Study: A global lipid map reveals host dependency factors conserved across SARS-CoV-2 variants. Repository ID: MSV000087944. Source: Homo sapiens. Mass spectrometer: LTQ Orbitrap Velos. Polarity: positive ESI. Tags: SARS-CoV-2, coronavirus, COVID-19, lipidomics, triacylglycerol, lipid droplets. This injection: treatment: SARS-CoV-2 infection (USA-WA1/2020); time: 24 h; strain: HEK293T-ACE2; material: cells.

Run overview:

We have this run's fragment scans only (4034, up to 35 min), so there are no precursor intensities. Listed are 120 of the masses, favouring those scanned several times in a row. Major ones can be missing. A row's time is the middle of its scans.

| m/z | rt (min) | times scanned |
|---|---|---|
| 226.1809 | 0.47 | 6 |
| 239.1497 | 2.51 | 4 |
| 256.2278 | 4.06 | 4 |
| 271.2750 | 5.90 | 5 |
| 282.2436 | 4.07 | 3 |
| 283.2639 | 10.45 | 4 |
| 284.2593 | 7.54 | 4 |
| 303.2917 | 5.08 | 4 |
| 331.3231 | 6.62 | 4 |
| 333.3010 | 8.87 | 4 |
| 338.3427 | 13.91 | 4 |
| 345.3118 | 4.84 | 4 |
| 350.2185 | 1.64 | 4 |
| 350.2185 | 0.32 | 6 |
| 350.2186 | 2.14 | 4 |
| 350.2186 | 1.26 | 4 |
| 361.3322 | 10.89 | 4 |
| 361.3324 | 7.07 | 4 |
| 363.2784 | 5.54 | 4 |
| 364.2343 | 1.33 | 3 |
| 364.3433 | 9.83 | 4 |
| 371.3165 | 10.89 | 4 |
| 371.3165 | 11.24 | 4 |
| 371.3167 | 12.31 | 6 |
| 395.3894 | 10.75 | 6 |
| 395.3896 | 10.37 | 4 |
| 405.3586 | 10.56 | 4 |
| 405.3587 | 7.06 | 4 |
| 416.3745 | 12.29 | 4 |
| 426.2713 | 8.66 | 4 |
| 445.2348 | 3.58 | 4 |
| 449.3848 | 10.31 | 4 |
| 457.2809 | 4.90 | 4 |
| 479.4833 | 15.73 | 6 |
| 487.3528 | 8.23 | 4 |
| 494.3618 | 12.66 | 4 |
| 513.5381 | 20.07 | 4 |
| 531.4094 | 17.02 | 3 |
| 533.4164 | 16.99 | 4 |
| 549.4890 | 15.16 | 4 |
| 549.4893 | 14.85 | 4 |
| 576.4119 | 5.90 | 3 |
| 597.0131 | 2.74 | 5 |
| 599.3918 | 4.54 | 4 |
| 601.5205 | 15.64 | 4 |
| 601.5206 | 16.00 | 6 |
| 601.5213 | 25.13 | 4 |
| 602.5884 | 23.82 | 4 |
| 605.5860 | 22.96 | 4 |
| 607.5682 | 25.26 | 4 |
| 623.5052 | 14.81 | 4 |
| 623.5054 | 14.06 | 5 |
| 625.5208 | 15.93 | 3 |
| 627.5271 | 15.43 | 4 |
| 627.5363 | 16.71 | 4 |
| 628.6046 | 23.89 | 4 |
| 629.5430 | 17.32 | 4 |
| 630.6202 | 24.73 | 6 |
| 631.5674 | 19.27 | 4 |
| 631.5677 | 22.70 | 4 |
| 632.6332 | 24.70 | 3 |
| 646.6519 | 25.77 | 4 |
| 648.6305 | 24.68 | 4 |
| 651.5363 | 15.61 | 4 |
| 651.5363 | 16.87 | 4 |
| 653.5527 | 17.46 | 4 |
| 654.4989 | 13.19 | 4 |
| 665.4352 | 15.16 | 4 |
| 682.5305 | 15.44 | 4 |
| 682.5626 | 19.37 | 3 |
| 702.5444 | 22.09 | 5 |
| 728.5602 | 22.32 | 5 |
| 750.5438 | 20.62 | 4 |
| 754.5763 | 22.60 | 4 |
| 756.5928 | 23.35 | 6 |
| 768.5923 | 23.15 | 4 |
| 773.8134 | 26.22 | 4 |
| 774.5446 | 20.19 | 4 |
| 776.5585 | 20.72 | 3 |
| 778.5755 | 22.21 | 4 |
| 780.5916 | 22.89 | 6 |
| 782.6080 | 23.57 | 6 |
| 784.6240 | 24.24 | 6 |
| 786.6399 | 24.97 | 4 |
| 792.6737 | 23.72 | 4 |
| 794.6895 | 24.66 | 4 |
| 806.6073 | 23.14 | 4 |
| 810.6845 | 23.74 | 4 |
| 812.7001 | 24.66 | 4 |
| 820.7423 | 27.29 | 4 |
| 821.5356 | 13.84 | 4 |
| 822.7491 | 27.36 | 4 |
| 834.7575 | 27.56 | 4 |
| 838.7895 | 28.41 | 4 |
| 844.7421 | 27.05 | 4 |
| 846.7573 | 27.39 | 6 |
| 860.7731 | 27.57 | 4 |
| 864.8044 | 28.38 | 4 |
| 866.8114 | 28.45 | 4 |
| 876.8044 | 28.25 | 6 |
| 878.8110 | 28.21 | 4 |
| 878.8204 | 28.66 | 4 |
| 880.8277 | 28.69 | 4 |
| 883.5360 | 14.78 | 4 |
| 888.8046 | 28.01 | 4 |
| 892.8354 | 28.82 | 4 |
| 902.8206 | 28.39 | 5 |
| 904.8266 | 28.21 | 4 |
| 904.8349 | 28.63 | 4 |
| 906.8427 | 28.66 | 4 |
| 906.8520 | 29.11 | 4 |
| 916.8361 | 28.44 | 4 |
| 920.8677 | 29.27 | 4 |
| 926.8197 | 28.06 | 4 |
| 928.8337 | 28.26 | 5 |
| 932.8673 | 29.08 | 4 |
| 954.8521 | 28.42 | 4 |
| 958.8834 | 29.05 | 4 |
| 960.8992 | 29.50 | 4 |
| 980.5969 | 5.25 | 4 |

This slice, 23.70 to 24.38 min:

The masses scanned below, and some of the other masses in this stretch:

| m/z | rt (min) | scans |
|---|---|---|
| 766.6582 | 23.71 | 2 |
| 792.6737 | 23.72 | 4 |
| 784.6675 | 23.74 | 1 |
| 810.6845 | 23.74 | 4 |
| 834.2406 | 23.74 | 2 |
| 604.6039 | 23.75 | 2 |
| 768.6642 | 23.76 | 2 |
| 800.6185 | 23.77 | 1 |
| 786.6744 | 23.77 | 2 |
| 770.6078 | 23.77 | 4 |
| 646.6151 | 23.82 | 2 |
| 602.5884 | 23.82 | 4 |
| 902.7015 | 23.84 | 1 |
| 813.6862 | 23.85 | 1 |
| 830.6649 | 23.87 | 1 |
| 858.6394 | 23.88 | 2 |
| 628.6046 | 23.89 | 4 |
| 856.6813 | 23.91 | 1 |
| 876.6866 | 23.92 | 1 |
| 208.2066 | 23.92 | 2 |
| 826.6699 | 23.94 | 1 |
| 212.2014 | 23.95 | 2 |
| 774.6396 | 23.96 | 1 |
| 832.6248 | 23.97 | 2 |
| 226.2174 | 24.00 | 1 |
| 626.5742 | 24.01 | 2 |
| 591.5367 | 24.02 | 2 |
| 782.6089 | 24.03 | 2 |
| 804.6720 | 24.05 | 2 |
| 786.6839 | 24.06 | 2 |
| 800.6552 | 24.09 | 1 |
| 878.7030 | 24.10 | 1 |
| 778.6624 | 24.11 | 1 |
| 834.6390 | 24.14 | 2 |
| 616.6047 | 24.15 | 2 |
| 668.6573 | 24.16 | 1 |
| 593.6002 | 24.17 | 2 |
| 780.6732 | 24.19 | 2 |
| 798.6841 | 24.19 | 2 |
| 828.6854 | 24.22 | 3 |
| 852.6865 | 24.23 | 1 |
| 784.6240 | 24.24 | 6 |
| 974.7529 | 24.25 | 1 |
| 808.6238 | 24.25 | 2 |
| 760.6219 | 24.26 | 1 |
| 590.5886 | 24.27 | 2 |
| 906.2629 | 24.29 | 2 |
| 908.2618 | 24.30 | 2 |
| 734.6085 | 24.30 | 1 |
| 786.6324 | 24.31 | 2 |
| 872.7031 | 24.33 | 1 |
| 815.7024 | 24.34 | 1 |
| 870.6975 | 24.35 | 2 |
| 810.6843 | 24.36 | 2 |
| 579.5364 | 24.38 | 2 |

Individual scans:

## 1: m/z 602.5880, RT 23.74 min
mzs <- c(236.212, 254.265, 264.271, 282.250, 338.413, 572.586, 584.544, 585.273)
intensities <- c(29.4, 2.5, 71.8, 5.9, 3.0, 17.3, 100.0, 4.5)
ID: The fragments point to ceramide: Cer 18:1;O2/22:1, C40H77NO3, [M+H-H2O]+.

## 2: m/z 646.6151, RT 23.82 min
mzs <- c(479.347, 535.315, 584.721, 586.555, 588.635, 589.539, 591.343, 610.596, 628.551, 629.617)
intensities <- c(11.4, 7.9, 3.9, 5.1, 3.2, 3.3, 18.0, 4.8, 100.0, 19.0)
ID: Composition C42H80NO3+; not identified further. This scan alone may not settle the call. Much of the strong signal is not assigned to this ion.

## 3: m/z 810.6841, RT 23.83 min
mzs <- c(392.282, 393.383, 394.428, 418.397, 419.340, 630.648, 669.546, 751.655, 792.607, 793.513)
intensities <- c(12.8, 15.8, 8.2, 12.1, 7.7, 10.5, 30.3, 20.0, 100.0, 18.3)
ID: Tentative composition C48H92NO8+. Much of the strong signal is not assigned to this ion.

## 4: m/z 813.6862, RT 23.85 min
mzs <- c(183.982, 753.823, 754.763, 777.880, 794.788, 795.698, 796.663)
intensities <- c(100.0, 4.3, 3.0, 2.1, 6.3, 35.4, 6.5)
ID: Composition C47H94N2O6P+; not identified further. This scan alone may not settle the call. Much of the strong signal is not assigned to this ion.

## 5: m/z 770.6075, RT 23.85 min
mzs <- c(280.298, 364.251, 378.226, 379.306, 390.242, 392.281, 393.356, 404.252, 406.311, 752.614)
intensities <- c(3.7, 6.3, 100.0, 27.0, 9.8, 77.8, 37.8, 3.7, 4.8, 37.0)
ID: Composition C44H85NO7P+; not identified further. This scan alone may not settle the call.

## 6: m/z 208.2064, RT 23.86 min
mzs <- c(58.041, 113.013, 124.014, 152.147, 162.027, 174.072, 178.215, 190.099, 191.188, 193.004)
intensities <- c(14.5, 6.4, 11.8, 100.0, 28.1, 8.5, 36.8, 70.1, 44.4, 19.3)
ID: Tentative composition C14H26N+. This scan alone may not settle the call. Much of the strong signal is not assigned to this ion.

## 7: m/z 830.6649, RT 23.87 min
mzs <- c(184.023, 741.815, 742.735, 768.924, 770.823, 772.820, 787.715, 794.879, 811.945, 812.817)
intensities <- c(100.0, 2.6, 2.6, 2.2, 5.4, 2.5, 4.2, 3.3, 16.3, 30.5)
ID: Tentative composition C47H93NO8P+. This scan alone may not settle the call.

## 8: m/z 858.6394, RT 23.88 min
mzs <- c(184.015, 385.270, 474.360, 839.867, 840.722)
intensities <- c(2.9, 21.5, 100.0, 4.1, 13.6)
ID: A weak lead: PE 46:6, C51H90NO8P, [M+H-H2O]+. (p = 0.58).
Peaks:
- 474.360 = C29H48NO4+

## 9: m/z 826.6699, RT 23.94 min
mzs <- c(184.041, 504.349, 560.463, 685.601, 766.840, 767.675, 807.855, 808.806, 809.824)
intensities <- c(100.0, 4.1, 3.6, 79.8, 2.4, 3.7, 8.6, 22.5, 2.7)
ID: Tentative composition C48H93NO7P+. This scan alone may not settle the call.

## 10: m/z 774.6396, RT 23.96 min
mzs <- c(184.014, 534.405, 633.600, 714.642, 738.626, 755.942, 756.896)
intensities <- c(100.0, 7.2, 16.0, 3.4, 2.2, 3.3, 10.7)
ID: Likely the lipid PE O-39:1 (C44H88NO7P, [M+H]+). This scan alone may not settle the call. (p = 0.71)

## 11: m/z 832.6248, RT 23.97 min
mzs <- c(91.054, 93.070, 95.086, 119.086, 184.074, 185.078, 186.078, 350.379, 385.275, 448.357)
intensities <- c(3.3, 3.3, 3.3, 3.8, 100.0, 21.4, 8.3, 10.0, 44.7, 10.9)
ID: Composition C49H87NO7P+; not identified further. (p = 0.97).
Peaks:
- 184.074 = C5H15NO4P+
- 350.379 = C24H48N+
- 385.275 = C25H37O3+
- 448.357 = C24H51NO4P+

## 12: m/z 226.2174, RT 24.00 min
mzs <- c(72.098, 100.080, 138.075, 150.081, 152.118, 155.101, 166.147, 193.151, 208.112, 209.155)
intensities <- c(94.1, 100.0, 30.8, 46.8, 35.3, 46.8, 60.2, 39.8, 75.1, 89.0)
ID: Tentative composition C14H28NO+. This ion alone may not settle the call. Much of the strong signal is not assigned to this ion.

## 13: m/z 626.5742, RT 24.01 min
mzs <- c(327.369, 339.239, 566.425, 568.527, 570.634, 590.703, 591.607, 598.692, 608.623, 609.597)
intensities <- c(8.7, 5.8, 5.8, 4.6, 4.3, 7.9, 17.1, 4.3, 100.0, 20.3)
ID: Tentative composition C38H76NO5+. This scan alone may not settle the call. Much of the strong signal is not assigned to this ion.

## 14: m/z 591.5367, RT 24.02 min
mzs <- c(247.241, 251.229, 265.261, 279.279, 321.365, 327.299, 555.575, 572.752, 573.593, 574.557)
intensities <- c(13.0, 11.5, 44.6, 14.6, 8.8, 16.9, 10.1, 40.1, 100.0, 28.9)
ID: Tentative composition C38H71O4+. Much of the strong signal is not assigned to this ion.

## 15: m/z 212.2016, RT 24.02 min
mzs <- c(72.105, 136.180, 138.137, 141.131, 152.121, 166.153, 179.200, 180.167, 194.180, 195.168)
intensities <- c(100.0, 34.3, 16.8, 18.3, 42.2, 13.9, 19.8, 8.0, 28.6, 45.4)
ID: Tentative composition C13H26NO+. Much of the strong signal is not assigned to this ion.

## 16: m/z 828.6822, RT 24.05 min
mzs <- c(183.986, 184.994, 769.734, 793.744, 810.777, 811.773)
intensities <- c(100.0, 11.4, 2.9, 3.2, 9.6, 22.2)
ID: Tentative composition C48H95NO7P+. This scan alone may not settle the call. Much of the strong signal is not assigned to this ion.

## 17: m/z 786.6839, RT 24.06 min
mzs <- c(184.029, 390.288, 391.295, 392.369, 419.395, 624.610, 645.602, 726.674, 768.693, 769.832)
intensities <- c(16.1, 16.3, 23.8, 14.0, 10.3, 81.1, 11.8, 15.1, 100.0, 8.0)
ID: Composition C46H92NO8+; not identified further. (p = 0.97). Class: Sphingolipids. This scan alone may not settle the call.
Peaks:
- 390.288 = C20H40NO6+
- 624.610 = C43H78NO+
- 645.602 = C39H81O6+

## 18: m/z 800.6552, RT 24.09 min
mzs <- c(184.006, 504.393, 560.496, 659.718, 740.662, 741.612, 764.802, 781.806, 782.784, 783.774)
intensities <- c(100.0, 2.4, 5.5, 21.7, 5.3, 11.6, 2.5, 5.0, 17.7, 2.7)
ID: Tentative composition C46H91NO7P+. This scan alone may not settle the call.

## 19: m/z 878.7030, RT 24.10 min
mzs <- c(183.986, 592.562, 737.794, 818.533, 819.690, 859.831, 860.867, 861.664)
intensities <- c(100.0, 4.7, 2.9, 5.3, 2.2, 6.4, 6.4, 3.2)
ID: Tentative composition C52H97NO7P+. This scan alone may not settle the call.

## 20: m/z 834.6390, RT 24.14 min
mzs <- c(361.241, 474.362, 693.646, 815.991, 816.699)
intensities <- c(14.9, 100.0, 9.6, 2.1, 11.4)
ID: Composition C49H89NO7P+; not identified further. This scan alone may not settle the call. (p = 0.91).
Peaks:
- 361.241 = C25H31NO+•

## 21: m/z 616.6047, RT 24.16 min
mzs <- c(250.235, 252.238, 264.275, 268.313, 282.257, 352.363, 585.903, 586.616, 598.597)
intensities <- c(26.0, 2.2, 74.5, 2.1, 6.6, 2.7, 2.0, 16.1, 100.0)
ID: Composition C41H78NO2+; not identified further. This scan alone may not settle the call. Much of the strong signal is not assigned to this ion.

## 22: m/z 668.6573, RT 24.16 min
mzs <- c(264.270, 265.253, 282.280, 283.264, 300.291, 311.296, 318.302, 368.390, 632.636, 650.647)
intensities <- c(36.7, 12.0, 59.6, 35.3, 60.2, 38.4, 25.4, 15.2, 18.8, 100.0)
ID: Likely the lipid Cer 42:0;O3 (C42H85NO4, [M+H]+). (p = 0.75).
Peaks:
- 264.270 = C18H34N+
- 265.253 = C18H33O+
- 282.280 = C18H36NO+
- 283.264 = C18H35O2+
- 300.291 = C18H38NO2+
- 311.296 = C20H39O2+
- 318.302 = C18H40NO3+
- 368.390 = C24H50NO+
- 632.636 = C42H82NO2+ (loss of 2 H2O)
- 650.647 = C42H84NO3+ (loss of H2O)

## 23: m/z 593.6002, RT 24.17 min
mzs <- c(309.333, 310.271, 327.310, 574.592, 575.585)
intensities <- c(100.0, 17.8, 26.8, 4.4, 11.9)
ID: Composition C38H77N2O2+; not identified further. This scan alone may not settle the call. Much of the strong signal is not assigned to this ion.

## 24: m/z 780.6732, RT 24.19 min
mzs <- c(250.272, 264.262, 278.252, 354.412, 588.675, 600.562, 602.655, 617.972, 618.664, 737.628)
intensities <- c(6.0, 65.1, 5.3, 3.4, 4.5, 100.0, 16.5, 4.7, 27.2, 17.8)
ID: Composition C47H90NO7+; not identified further. This scan alone may not settle the call.

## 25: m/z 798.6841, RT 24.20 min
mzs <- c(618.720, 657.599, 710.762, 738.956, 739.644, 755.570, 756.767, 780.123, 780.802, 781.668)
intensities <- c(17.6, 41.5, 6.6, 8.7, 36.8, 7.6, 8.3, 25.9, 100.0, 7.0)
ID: Tentative composition C47H92NO8+. This scan alone may not settle the call.

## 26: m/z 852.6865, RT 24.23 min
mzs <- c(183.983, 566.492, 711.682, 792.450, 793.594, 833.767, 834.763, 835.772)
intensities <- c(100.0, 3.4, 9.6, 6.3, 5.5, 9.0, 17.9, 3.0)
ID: Tentative composition C50H95NO7P+. This scan alone may not settle the call. Much of the strong signal is not assigned to this ion.

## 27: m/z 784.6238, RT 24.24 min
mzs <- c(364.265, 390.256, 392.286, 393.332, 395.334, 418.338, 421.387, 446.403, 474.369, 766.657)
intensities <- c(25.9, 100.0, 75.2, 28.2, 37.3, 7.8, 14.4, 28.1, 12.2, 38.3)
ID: Tentative composition C45H87NO7P+. (p = 0.76).
Peaks:
- 364.265 = C25H34NO+
- 395.334 = C28H43O+
- 446.403 = C29H52NO2+

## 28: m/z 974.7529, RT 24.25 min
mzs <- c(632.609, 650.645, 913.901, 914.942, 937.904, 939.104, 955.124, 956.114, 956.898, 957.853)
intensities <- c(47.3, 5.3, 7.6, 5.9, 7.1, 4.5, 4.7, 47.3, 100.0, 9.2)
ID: Tentative composition C54H104NO13+. This scan alone may not settle the call. Much of the strong signal is not assigned to this ion.

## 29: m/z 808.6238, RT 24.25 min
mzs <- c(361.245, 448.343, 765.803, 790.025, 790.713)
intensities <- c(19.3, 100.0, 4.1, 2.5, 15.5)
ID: Composition C47H87NO7P+; not identified further. This scan alone may not settle the call. (p = 0.97).
Peaks:
- 448.343 = C27H46NO4+

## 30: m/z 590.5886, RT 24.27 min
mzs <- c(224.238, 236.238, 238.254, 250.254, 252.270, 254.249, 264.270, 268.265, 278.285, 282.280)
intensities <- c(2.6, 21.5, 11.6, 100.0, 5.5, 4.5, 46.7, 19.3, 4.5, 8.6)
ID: Cer 39:1;O2, C39H77NO3, [M+H-H2O]+; ceramide by its class-specific fragments.
Peaks:
- 236.238 = C16H30N+
- 238.254 = C16H32N+
- 250.254 = C17H32N+
- 252.270 = C17H34N+
- 254.249 = C16H32NO+
- 264.270 = C18H34N+
- 268.265 = C17H34NO+
- 278.285 = C19H36N+
- 282.280 = C18H36NO+

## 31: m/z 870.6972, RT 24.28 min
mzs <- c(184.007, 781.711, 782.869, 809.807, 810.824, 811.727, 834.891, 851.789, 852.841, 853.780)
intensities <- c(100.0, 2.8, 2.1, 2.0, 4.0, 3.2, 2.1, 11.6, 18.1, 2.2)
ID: Composition C50H97NO8P+; not identified further. This scan alone may not settle the call. (p = 0.93)

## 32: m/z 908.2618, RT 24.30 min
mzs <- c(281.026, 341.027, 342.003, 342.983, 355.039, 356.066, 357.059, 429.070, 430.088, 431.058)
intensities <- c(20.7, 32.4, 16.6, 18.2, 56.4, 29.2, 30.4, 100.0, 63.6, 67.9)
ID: Likely siloxane background ion. This scan alone may not settle the call. (p = 0.93)

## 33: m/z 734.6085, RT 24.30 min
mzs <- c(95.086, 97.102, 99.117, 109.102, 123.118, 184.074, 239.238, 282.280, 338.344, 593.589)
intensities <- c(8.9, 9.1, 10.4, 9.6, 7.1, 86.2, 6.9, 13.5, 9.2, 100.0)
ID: Composition C41H85NO7P+; not identified further. (p = 0.99). Class: Glycerophospholipids.
Peaks:
- 95.086 = C7H11+
- 97.102 = C7H13+
- 99.117 = C7H15+
- 109.102 = C8H13+
- 123.118 = C9H15+
- 184.074 = C5H15NO4P+
- 239.238 = C16H31O+
- 282.280 = C18H36NO+
- 338.344 = C22H44NO+
- 593.589 = C39H77O3+

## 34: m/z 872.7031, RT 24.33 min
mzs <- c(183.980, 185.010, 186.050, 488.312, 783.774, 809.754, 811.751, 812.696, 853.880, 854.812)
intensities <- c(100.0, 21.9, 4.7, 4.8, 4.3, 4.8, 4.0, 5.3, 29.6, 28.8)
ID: Likely the lipid PC 42:2 (C50H96NO8P, [M+H]+). What was isolated is the M+2 isotope of that ion. (p = 0.71)

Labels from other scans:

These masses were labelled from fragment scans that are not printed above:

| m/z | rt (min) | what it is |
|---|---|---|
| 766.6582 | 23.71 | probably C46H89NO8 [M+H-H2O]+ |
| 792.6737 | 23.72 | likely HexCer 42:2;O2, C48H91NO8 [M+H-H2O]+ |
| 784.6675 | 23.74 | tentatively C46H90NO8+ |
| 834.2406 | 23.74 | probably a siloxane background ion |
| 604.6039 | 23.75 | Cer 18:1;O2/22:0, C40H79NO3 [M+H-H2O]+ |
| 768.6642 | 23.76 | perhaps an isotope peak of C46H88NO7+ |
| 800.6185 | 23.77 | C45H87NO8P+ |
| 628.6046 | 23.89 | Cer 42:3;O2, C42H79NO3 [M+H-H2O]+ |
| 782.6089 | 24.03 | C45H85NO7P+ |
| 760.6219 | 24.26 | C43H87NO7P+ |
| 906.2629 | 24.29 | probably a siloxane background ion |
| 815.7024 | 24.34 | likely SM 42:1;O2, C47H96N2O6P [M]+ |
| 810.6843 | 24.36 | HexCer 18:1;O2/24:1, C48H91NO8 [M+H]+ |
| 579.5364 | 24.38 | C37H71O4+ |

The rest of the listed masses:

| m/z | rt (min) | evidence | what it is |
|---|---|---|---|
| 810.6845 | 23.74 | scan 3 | tentatively C48H92NO8+ (the spectrum may be mixed) |
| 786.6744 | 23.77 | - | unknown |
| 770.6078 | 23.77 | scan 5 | probably C44H85NO7P+ |
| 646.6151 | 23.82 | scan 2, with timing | probably [M+H]+ of the molecule that gives 628.6046 (Cer 42:3;O2) |
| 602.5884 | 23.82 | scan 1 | Cer 18:1;O2/22:1, C40H77NO3 [M+H-H2O]+ |
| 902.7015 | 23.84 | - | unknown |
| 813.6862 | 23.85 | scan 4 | probably C47H94N2O6P+ (the spectrum may be mixed) |
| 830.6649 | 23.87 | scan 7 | tentatively C47H93NO8P+ |
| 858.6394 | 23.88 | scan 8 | tentatively PE 46:6, C51H90NO8P [M+H-H2O]+ |
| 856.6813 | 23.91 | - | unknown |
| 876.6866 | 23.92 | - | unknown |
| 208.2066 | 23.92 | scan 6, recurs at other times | tentatively C14H26N+ (the spectrum may be mixed) (perhaps background, or a peak's tail) |
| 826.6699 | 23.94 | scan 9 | tentatively C48H93NO7P+ |
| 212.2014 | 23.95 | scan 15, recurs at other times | tentatively C13H26NO+ (the spectrum may be mixed) (perhaps background, or a peak's tail) |
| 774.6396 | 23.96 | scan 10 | likely PE O-39:1, C44H88NO7P [M+H]+ |
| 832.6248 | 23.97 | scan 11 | C49H87NO7P+ |
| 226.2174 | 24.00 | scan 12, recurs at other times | tentatively C14H28NO+ (the spectrum may be mixed) (perhaps background, or a peak's tail) |
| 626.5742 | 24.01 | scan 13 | tentatively C38H76NO5+ (the spectrum may be mixed) |
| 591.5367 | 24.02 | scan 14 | tentatively C38H71O4+ (the spectrum may be mixed) |
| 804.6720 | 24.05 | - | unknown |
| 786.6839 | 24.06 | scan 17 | probably C46H92NO8+ |
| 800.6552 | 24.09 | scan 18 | tentatively C46H91NO7P+ |
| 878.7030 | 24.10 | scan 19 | tentatively C52H97NO7P+ |
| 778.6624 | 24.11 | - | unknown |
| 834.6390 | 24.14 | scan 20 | probably C49H89NO7P+ |
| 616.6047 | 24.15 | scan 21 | probably C41H78NO2+ (the spectrum may be mixed) |
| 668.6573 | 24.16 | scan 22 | likely Cer 42:0;O3, C42H85NO4 [M+H]+ |
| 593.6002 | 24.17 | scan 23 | probably C38H77N2O2+ (the spectrum may be mixed) |
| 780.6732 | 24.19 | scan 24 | probably C47H90NO7+ |
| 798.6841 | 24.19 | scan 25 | tentatively C47H92NO8+ |
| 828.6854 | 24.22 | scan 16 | tentatively C48H95NO7P+ (the spectrum may be mixed) |
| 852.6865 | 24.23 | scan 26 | tentatively C50H95NO7P+ (the spectrum may be mixed) |
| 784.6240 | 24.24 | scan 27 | tentatively C45H87NO7P+ |
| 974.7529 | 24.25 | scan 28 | tentatively C54H104NO13+ (the spectrum may be mixed) |
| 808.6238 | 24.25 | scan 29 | probably C47H87NO7P+ |
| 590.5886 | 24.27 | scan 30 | Cer 39:1;O2, C39H77NO3 [M+H-H2O]+ |
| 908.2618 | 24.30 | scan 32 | probably a siloxane background ion |
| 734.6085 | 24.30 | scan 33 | C41H85NO7P+ |
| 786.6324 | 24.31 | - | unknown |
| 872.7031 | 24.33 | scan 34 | perhaps an isotope peak of C50H97NO8P+ |
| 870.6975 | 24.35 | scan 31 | probably C50H97NO8P+ |

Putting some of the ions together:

- At 23.89 min, 2 masses probably come from one molecule, Cer 42:3;O2 (C42H79NO3): 628.6046 [M+H-H2O]+ and 646.6151 [M+H]+.